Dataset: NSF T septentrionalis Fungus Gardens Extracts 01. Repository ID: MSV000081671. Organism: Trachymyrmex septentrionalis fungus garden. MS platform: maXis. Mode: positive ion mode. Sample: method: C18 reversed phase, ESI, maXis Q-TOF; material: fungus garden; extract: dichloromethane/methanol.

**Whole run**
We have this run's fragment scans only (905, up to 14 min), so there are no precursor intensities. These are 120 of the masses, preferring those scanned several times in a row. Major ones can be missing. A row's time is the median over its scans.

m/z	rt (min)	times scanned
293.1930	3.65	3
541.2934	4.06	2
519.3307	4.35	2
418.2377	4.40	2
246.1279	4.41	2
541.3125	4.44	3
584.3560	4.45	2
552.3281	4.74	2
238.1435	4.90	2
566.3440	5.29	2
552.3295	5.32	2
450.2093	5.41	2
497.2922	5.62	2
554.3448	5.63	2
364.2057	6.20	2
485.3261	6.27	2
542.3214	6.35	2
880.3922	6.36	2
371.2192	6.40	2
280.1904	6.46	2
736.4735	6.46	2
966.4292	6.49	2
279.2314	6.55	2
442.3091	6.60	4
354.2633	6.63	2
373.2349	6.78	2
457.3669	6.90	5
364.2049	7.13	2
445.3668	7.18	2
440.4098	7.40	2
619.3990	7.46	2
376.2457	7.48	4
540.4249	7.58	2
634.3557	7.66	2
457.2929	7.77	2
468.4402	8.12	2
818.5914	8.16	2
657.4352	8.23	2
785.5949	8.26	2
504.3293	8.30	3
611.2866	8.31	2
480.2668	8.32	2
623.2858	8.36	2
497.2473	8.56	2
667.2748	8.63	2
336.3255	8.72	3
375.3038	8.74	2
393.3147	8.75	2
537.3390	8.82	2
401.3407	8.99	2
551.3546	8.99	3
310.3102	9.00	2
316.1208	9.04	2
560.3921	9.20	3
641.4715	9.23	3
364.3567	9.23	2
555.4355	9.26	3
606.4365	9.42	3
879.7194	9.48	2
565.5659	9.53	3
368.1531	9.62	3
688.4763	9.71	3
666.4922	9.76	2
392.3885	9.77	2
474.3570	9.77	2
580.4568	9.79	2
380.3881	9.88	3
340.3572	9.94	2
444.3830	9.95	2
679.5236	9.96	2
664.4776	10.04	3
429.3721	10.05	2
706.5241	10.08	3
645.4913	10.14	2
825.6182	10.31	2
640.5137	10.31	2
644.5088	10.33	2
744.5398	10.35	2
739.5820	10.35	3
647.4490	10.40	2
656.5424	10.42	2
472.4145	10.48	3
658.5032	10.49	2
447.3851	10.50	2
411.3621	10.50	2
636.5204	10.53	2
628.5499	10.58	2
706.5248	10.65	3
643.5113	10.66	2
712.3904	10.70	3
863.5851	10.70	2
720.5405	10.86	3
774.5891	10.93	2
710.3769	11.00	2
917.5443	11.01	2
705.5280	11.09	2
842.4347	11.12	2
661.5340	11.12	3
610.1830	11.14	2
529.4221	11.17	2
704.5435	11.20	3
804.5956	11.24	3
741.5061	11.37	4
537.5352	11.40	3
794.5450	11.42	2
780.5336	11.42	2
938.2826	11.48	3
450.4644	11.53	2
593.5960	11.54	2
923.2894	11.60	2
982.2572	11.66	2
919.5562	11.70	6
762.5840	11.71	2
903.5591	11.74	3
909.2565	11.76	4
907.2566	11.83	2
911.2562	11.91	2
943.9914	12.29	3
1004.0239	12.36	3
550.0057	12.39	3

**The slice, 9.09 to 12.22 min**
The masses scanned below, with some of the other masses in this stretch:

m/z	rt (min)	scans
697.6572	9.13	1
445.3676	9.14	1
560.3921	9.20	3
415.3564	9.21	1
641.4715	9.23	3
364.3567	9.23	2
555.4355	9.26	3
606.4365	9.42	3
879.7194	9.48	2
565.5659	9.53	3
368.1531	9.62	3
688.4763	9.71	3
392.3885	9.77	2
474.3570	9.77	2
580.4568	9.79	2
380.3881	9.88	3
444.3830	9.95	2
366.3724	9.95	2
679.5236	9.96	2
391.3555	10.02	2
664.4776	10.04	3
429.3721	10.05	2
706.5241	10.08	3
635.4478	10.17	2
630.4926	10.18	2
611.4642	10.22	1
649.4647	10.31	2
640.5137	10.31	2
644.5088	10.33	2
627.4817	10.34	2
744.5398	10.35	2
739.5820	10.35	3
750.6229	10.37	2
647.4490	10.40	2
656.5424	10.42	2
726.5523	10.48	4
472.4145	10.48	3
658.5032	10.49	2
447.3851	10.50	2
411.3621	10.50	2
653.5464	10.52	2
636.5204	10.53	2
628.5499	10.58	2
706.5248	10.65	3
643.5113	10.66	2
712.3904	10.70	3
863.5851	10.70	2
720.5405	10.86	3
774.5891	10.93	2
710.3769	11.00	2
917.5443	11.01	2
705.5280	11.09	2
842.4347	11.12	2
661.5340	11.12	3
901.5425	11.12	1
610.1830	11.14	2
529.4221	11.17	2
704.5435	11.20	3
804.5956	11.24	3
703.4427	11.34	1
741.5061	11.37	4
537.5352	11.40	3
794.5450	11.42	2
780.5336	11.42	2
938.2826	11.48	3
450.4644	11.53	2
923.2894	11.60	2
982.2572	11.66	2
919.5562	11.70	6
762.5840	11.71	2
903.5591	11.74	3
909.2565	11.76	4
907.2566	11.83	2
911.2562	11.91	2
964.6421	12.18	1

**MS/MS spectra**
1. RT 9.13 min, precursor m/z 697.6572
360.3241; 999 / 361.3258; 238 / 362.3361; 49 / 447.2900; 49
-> Ion formula C44H86N2NaO2+; adduct and structure open. A better scan would help confirm this.

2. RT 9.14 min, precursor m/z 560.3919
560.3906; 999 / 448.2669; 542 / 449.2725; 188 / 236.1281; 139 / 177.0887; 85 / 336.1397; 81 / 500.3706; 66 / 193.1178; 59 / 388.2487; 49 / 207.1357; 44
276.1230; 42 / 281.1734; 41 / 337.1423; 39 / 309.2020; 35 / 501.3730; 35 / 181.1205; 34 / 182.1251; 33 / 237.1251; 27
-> Ion C31H55NNaO6+, likely [M+Na]+ of C31H55NO6; structure open. A better scan would help confirm this.
Peaks: 560.3906 C31H55NNaO6+ (precursor) | 500.3706 C29H51NNaO4+ | 448.2669 C23H39NNaO6+ | 309.2020 C16H30NaO4+ | 276.1230 C15H18NO4+ | 236.1281 C13H18NO3+ | 207.1357 C11H20NaO2+ | 181.1205 C9H18NaO2+ | 177.0887 C9H14NaO2+

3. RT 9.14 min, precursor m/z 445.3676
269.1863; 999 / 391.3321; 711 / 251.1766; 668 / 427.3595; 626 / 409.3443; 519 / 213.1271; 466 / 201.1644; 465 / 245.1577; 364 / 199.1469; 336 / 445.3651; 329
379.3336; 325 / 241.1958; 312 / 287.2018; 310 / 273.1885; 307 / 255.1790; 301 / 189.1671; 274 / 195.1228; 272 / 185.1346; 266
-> Ion formula probably C29H49O3+. Some main peaks are unassigned, so the spectrum may be mixed.

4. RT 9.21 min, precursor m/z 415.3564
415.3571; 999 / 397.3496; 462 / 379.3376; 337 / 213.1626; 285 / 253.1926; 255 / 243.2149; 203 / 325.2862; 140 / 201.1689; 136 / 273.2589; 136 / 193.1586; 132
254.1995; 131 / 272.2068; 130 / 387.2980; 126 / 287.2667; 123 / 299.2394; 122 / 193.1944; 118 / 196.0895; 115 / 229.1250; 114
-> Ion formula probably C28H47O2+.

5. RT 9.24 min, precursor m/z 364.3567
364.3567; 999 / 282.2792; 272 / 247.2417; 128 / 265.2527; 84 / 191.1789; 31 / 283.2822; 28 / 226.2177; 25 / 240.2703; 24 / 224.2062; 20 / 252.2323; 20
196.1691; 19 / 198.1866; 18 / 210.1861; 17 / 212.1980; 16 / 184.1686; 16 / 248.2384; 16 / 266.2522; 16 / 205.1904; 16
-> Tentatively the lipid FA 18:1 amide of cyclohexylamine (C24H45NO, [M+H]+).
Peaks: 364.3567 C24H46NO+ (precursor) | 282.2792 C18H36NO+ | 265.2527 C18H33O+ | 252.2323 C16H30NO+ | 247.2417 C18H31+ | 196.1691 C12H22NO+ | 191.1789 C14H23+ | 184.1686 C11H22NO+

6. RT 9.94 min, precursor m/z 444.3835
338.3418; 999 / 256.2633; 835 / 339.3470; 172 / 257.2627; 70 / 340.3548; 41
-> Ranked ion formulas (unconfirmed): C29H50NO2+ 0.62. If right, neutral C29H49NO2, [M+H]+. Assuming C29H50NO2+: assigned product ions: 338.3418 C22H44NO+, 256.2633 C16H34NO+. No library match.

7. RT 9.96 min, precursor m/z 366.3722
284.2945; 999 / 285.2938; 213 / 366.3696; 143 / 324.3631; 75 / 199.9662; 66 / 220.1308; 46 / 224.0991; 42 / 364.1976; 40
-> Ion C24H48NO+, likely [M+H]+ of C24H47NO; structure open. A better scan would help confirm this.
Chance of each structure for C24H47NO [M+H]+: N-cyclohexyloctadecanamide, CCCCCCCCCCCCCCCCCC(=O)NC1CCCCC1: 0.23 | other: 0.77
Peaks: 366.3696 C24H48NO+ (precursor) | 324.3631 C22H46N+ | 284.2945 C18H38NO+

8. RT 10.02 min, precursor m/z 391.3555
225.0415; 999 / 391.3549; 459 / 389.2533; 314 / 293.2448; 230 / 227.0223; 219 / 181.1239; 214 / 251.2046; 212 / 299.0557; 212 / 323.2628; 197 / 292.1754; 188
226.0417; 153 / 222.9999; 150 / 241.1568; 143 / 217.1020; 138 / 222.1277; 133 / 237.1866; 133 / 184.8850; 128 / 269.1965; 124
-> Ion formula probably C26H47O2+. A better scan would help confirm this. Some main peaks are unassigned, so the spectrum may be mixed.

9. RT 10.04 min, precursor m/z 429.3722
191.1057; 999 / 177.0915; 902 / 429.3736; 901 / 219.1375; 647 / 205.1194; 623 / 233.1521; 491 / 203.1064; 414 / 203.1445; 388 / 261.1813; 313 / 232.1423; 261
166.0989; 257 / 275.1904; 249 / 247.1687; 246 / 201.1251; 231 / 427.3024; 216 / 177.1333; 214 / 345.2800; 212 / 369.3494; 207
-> Ion formula C29H49O2+; adduct and structure open.

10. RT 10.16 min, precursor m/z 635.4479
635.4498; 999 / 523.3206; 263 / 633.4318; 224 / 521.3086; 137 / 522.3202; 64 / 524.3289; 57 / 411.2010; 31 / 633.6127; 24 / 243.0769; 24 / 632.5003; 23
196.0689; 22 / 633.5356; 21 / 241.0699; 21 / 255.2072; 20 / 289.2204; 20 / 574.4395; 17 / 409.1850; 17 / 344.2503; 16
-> Ion formula probably C35H64NaO8+. Another ion of the same compound would help confirm this.

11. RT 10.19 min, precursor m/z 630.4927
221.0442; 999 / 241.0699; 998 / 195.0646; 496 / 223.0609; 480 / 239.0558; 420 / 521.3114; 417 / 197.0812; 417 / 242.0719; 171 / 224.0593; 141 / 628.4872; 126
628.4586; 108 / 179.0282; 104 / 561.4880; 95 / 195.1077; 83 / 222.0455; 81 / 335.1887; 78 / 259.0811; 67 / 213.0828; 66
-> Ion formula probably C35H68NO8+. A better scan would help confirm this.
Peaks: 259.0811 C11H15O7+ | 241.0699 C11H13O6+ | 239.0558 C11H11O6+ | 223.0609 C11H11O5+ | 221.0442 C11H9O5+ | 197.0812 C10H13O4+ | 195.0646 C10H11O4+

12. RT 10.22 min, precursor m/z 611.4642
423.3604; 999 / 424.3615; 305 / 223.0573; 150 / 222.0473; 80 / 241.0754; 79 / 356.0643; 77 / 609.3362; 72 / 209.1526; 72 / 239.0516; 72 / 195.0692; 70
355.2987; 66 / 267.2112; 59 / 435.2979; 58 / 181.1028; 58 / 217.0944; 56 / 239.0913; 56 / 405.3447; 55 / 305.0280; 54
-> Ion C39H63O5+, likely [M+H]+ of C39H62O5; structure open. Likely class: Prenol lipids. A better scan would help confirm this.
Peaks: 423.3604 C30H47O+ | 355.2987 C25H39O+ | 267.2112 C20H27+ | 239.0913 C12H15O5+ | 209.1526 C13H21O2+

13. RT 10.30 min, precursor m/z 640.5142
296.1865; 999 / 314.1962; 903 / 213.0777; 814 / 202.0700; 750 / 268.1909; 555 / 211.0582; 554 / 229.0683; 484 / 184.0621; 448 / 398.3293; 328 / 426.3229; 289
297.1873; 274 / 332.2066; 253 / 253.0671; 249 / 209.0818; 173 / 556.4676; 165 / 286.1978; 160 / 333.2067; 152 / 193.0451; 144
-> Ion C37H70NO7+, likely [M+H]+ of C37H69NO7; structure open.
Peaks: 426.3229 C24H44NO5+ | 333.2067 C20H29O4+ | 332.2066 C16H30NO6+ | 314.1962 C16H28NO5+ | 296.1865 C16H26NO4+ | 268.1909 C15H26NO3+ | 213.0777 C13H11NO2+• | 202.0700 C8H12NO5+

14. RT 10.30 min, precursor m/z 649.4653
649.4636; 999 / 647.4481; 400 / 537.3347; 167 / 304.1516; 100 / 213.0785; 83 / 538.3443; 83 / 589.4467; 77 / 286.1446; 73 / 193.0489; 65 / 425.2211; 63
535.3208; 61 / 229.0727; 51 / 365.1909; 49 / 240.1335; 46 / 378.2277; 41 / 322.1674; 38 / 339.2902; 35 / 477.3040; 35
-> Ion formula probably C36H66NaO8+. Another ion of the same compound would help confirm this.

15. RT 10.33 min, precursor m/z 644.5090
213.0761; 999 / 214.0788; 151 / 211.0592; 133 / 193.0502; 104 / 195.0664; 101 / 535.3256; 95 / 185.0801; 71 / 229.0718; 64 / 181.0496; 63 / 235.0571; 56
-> Ion formula probably C36H70NO8+. A better scan would help confirm this.
Peaks: 213.0761 C10H13O5+ | 211.0592 C10H11O5+ | 193.0502 C10H9O4+ | 185.0801 C9H13O4+ | 181.0496 C9H9O4+

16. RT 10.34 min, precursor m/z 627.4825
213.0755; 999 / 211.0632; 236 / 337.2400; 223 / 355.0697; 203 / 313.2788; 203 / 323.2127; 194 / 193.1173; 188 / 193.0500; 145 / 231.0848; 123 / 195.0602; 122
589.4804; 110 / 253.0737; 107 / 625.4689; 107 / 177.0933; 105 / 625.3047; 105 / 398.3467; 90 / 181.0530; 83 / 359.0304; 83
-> Ion formula probably C36H67O8+. Another ion of the same compound would help confirm this.

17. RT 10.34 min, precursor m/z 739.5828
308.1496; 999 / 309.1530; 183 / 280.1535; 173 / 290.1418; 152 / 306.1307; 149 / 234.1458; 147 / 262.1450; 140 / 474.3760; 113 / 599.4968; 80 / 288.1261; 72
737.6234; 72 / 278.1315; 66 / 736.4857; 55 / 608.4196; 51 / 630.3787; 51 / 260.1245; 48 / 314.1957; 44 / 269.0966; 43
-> Ranked ion formulas (unconfirmed): C42H79N2O8+ 0.32. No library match.

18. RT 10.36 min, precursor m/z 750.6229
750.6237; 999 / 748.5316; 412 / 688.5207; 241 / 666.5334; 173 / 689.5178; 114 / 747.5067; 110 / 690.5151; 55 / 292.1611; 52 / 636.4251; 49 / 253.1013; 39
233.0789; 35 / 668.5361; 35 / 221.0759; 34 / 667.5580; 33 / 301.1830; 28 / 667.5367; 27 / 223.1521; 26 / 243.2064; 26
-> Ion formula probably C45H84NO7+. A better scan would help confirm this.

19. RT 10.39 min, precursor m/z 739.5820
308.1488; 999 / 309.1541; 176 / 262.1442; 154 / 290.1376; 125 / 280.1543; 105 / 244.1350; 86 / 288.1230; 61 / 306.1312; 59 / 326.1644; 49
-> Ranked ion formulas (unconfirmed): C42H79N2O8+ 0.40. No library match.

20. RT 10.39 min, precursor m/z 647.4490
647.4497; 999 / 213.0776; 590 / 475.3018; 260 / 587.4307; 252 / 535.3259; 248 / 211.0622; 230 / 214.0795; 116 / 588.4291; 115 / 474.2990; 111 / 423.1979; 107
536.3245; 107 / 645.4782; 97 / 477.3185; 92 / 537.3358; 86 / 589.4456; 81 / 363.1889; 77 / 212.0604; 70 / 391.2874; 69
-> Ion formula probably C36H64NaO8+. A better scan would help confirm this.

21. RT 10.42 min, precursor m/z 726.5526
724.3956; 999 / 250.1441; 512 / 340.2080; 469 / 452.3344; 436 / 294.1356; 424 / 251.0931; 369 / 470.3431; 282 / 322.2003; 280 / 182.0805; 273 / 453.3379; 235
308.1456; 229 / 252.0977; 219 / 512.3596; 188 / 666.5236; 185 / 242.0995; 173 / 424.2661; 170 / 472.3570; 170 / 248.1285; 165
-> Ion formula probably C41H76NO9+. A better scan would help confirm this.
Peaks: 512.3596 C28H50NO7+ | 322.2003 C18H28NO4+ | 251.0931 C16H13NO2+• | 250.1441 C14H20NO3+ | 248.1285 C14H18NO3+ | 182.0805 C9H12NO3+

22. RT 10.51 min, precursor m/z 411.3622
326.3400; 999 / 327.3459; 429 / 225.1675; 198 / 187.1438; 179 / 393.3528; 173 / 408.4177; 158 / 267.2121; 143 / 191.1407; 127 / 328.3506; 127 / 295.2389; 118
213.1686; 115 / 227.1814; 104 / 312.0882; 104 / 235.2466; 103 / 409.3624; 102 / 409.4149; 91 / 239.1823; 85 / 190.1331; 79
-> Ion formula C29H47O+; adduct and structure open. A better scan would help confirm this. Some main peaks are unassigned, so the spectrum may be mixed.

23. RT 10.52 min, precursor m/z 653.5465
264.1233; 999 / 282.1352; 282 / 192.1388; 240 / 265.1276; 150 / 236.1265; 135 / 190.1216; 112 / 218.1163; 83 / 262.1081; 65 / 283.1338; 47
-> Ion formula probably C38H73N2O6+. Another ion of the same compound would help confirm this.
Peaks: 283.1338 C18H19O3+ | 264.1233 C14H18NO4+ | 262.1081 C14H16NO4+ | 218.1163 C13H16NO2+ | 192.1388 C12H18NO+ | 190.1216 C12H16NO+

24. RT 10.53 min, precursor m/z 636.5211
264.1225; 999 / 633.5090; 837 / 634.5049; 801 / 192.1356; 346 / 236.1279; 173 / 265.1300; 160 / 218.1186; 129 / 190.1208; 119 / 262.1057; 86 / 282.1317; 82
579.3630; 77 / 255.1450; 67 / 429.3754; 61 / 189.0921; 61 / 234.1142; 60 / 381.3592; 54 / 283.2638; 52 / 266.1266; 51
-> Ion formula probably C38H70NO6+. A better scan would help confirm this.
Peaks: 283.2638 C18H35O2+ | 265.1300 C14H19NO4+• | 264.1225 C14H18NO4+ | 236.1279 C13H18NO3+

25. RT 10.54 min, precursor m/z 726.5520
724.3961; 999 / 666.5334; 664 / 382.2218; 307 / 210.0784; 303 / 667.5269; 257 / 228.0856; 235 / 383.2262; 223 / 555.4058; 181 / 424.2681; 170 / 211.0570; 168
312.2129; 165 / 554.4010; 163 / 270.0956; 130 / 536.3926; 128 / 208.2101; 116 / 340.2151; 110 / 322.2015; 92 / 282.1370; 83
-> Ion formula probably C41H76NO9+. A better scan would help confirm this.

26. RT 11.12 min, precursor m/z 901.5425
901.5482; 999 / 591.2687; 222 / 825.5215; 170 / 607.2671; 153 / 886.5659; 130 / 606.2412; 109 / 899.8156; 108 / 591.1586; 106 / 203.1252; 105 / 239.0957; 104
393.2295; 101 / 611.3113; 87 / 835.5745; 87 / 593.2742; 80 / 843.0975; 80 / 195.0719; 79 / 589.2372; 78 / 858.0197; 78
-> Ion formula probably C55H73N4O7+. A better scan would help confirm this.

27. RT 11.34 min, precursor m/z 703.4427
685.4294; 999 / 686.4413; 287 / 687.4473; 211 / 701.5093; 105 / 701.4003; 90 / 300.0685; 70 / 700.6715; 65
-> Ranked ion formulas (unconfirmed): C40H63O10+ 0.60. If right, neutral C40H62O10, [M+H]+. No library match.

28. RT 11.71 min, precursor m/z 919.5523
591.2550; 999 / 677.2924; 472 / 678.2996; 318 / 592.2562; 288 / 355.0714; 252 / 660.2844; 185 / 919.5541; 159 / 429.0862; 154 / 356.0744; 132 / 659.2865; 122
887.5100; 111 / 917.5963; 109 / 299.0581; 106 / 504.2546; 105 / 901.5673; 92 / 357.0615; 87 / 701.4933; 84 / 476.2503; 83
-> Ion formula probably C52H80NaO12+.
Peaks: 919.5541 C52H80NaO12+ (precursor) | 678.2996 C36H47NaO11+• | 677.2924 C36H46NaO11+ | 591.2550 C32H40NaO9+ | 357.0615 C18H13O8+ | 356.0744 C15H16O10+• | 299.0581 C7H16NaO11+

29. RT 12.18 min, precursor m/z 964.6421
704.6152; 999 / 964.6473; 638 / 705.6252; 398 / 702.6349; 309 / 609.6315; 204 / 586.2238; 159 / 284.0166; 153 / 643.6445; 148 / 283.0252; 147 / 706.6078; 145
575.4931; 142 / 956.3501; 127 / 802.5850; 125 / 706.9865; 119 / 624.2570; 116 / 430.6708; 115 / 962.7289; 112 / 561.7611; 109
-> Tentatively the lipid PI-Cer 42:0;O5 (C48H96NO14P, [M+Na]+). Another ion of the same compound would help confirm this.
Peaks: 964.6473 C48H96NNaO14P+ (precursor) | 702.6349 C43H85NNaO4+ | 586.2238 C21H42NNaO14P+

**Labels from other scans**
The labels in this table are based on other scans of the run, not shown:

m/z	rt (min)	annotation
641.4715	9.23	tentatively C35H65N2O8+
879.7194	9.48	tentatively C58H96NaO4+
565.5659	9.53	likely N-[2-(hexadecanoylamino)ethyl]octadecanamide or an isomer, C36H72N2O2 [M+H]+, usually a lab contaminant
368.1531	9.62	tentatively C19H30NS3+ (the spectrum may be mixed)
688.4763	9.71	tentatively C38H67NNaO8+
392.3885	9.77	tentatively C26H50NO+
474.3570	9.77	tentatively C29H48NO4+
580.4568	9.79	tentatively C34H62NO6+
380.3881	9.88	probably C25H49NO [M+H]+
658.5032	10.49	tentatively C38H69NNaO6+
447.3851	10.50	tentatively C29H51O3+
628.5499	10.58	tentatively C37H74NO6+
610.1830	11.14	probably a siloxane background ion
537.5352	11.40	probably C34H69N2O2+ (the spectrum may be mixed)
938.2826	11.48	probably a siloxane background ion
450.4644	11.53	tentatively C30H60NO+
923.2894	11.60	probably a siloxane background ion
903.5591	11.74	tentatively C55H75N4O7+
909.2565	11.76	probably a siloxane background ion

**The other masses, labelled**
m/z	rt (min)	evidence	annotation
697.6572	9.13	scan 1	probably C44H86N2NaO2+
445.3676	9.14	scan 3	tentatively C29H49O3+ (the spectrum may be mixed)
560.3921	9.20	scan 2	probably C31H55NO6 [M+Na]+
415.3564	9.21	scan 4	tentatively C28H47O2+
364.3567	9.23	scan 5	tentatively FA 18:1 amide of cyclohexylamine, C24H45NO [M+H]+, usually a lab contaminant
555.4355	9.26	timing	probably [M+NH4]+ of the molecule that gives 560.3921 (C31H55NO6)
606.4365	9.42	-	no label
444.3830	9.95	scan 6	no label
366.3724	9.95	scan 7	probably C24H47NO [M+H]+
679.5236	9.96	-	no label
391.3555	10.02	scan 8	tentatively C26H47O2+ (the spectrum may be mixed)
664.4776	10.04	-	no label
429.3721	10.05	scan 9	probably C29H49O2+
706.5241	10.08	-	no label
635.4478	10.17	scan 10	tentatively C35H64NaO8+
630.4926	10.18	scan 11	tentatively C35H68NO8+
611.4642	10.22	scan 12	probably C39H62O5 [M+H]+
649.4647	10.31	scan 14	tentatively C36H66NaO8+
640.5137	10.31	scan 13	probably C37H69NO7 [M+H]+
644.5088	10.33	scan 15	tentatively C36H70NO8+
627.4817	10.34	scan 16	tentatively C36H67O8+
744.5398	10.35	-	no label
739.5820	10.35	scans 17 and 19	no label
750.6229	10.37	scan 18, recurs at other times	tentatively C45H84NO7+ (perhaps background, or a peak's tail)
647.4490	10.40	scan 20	tentatively C36H64NaO8+
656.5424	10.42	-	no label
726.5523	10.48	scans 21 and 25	tentatively C41H76NO9+
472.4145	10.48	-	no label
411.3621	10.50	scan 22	probably C29H47O+ (the spectrum may be mixed)
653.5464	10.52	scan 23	tentatively C38H73N2O6+
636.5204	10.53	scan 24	tentatively C38H70NO6+
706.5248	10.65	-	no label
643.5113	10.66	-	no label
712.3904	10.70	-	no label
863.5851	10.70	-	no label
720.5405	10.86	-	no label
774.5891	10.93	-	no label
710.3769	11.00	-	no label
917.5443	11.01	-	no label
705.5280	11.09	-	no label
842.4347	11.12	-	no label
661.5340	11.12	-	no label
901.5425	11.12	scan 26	tentatively C55H73N4O7+
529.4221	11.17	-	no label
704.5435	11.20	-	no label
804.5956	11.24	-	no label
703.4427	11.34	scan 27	no label
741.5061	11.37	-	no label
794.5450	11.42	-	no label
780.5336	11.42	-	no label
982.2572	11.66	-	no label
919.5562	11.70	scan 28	tentatively C52H80NaO12+
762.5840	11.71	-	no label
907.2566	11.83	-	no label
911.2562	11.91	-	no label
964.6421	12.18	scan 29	tentatively PI-Cer 42:0;O5, C48H96NO14P [M+Na]+

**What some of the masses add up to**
- At 9.20 min, 2 masses probably come from one molecule, C31H55NO6: 560.3921 [M+Na]+ and 555.4355 [M+NH4]+.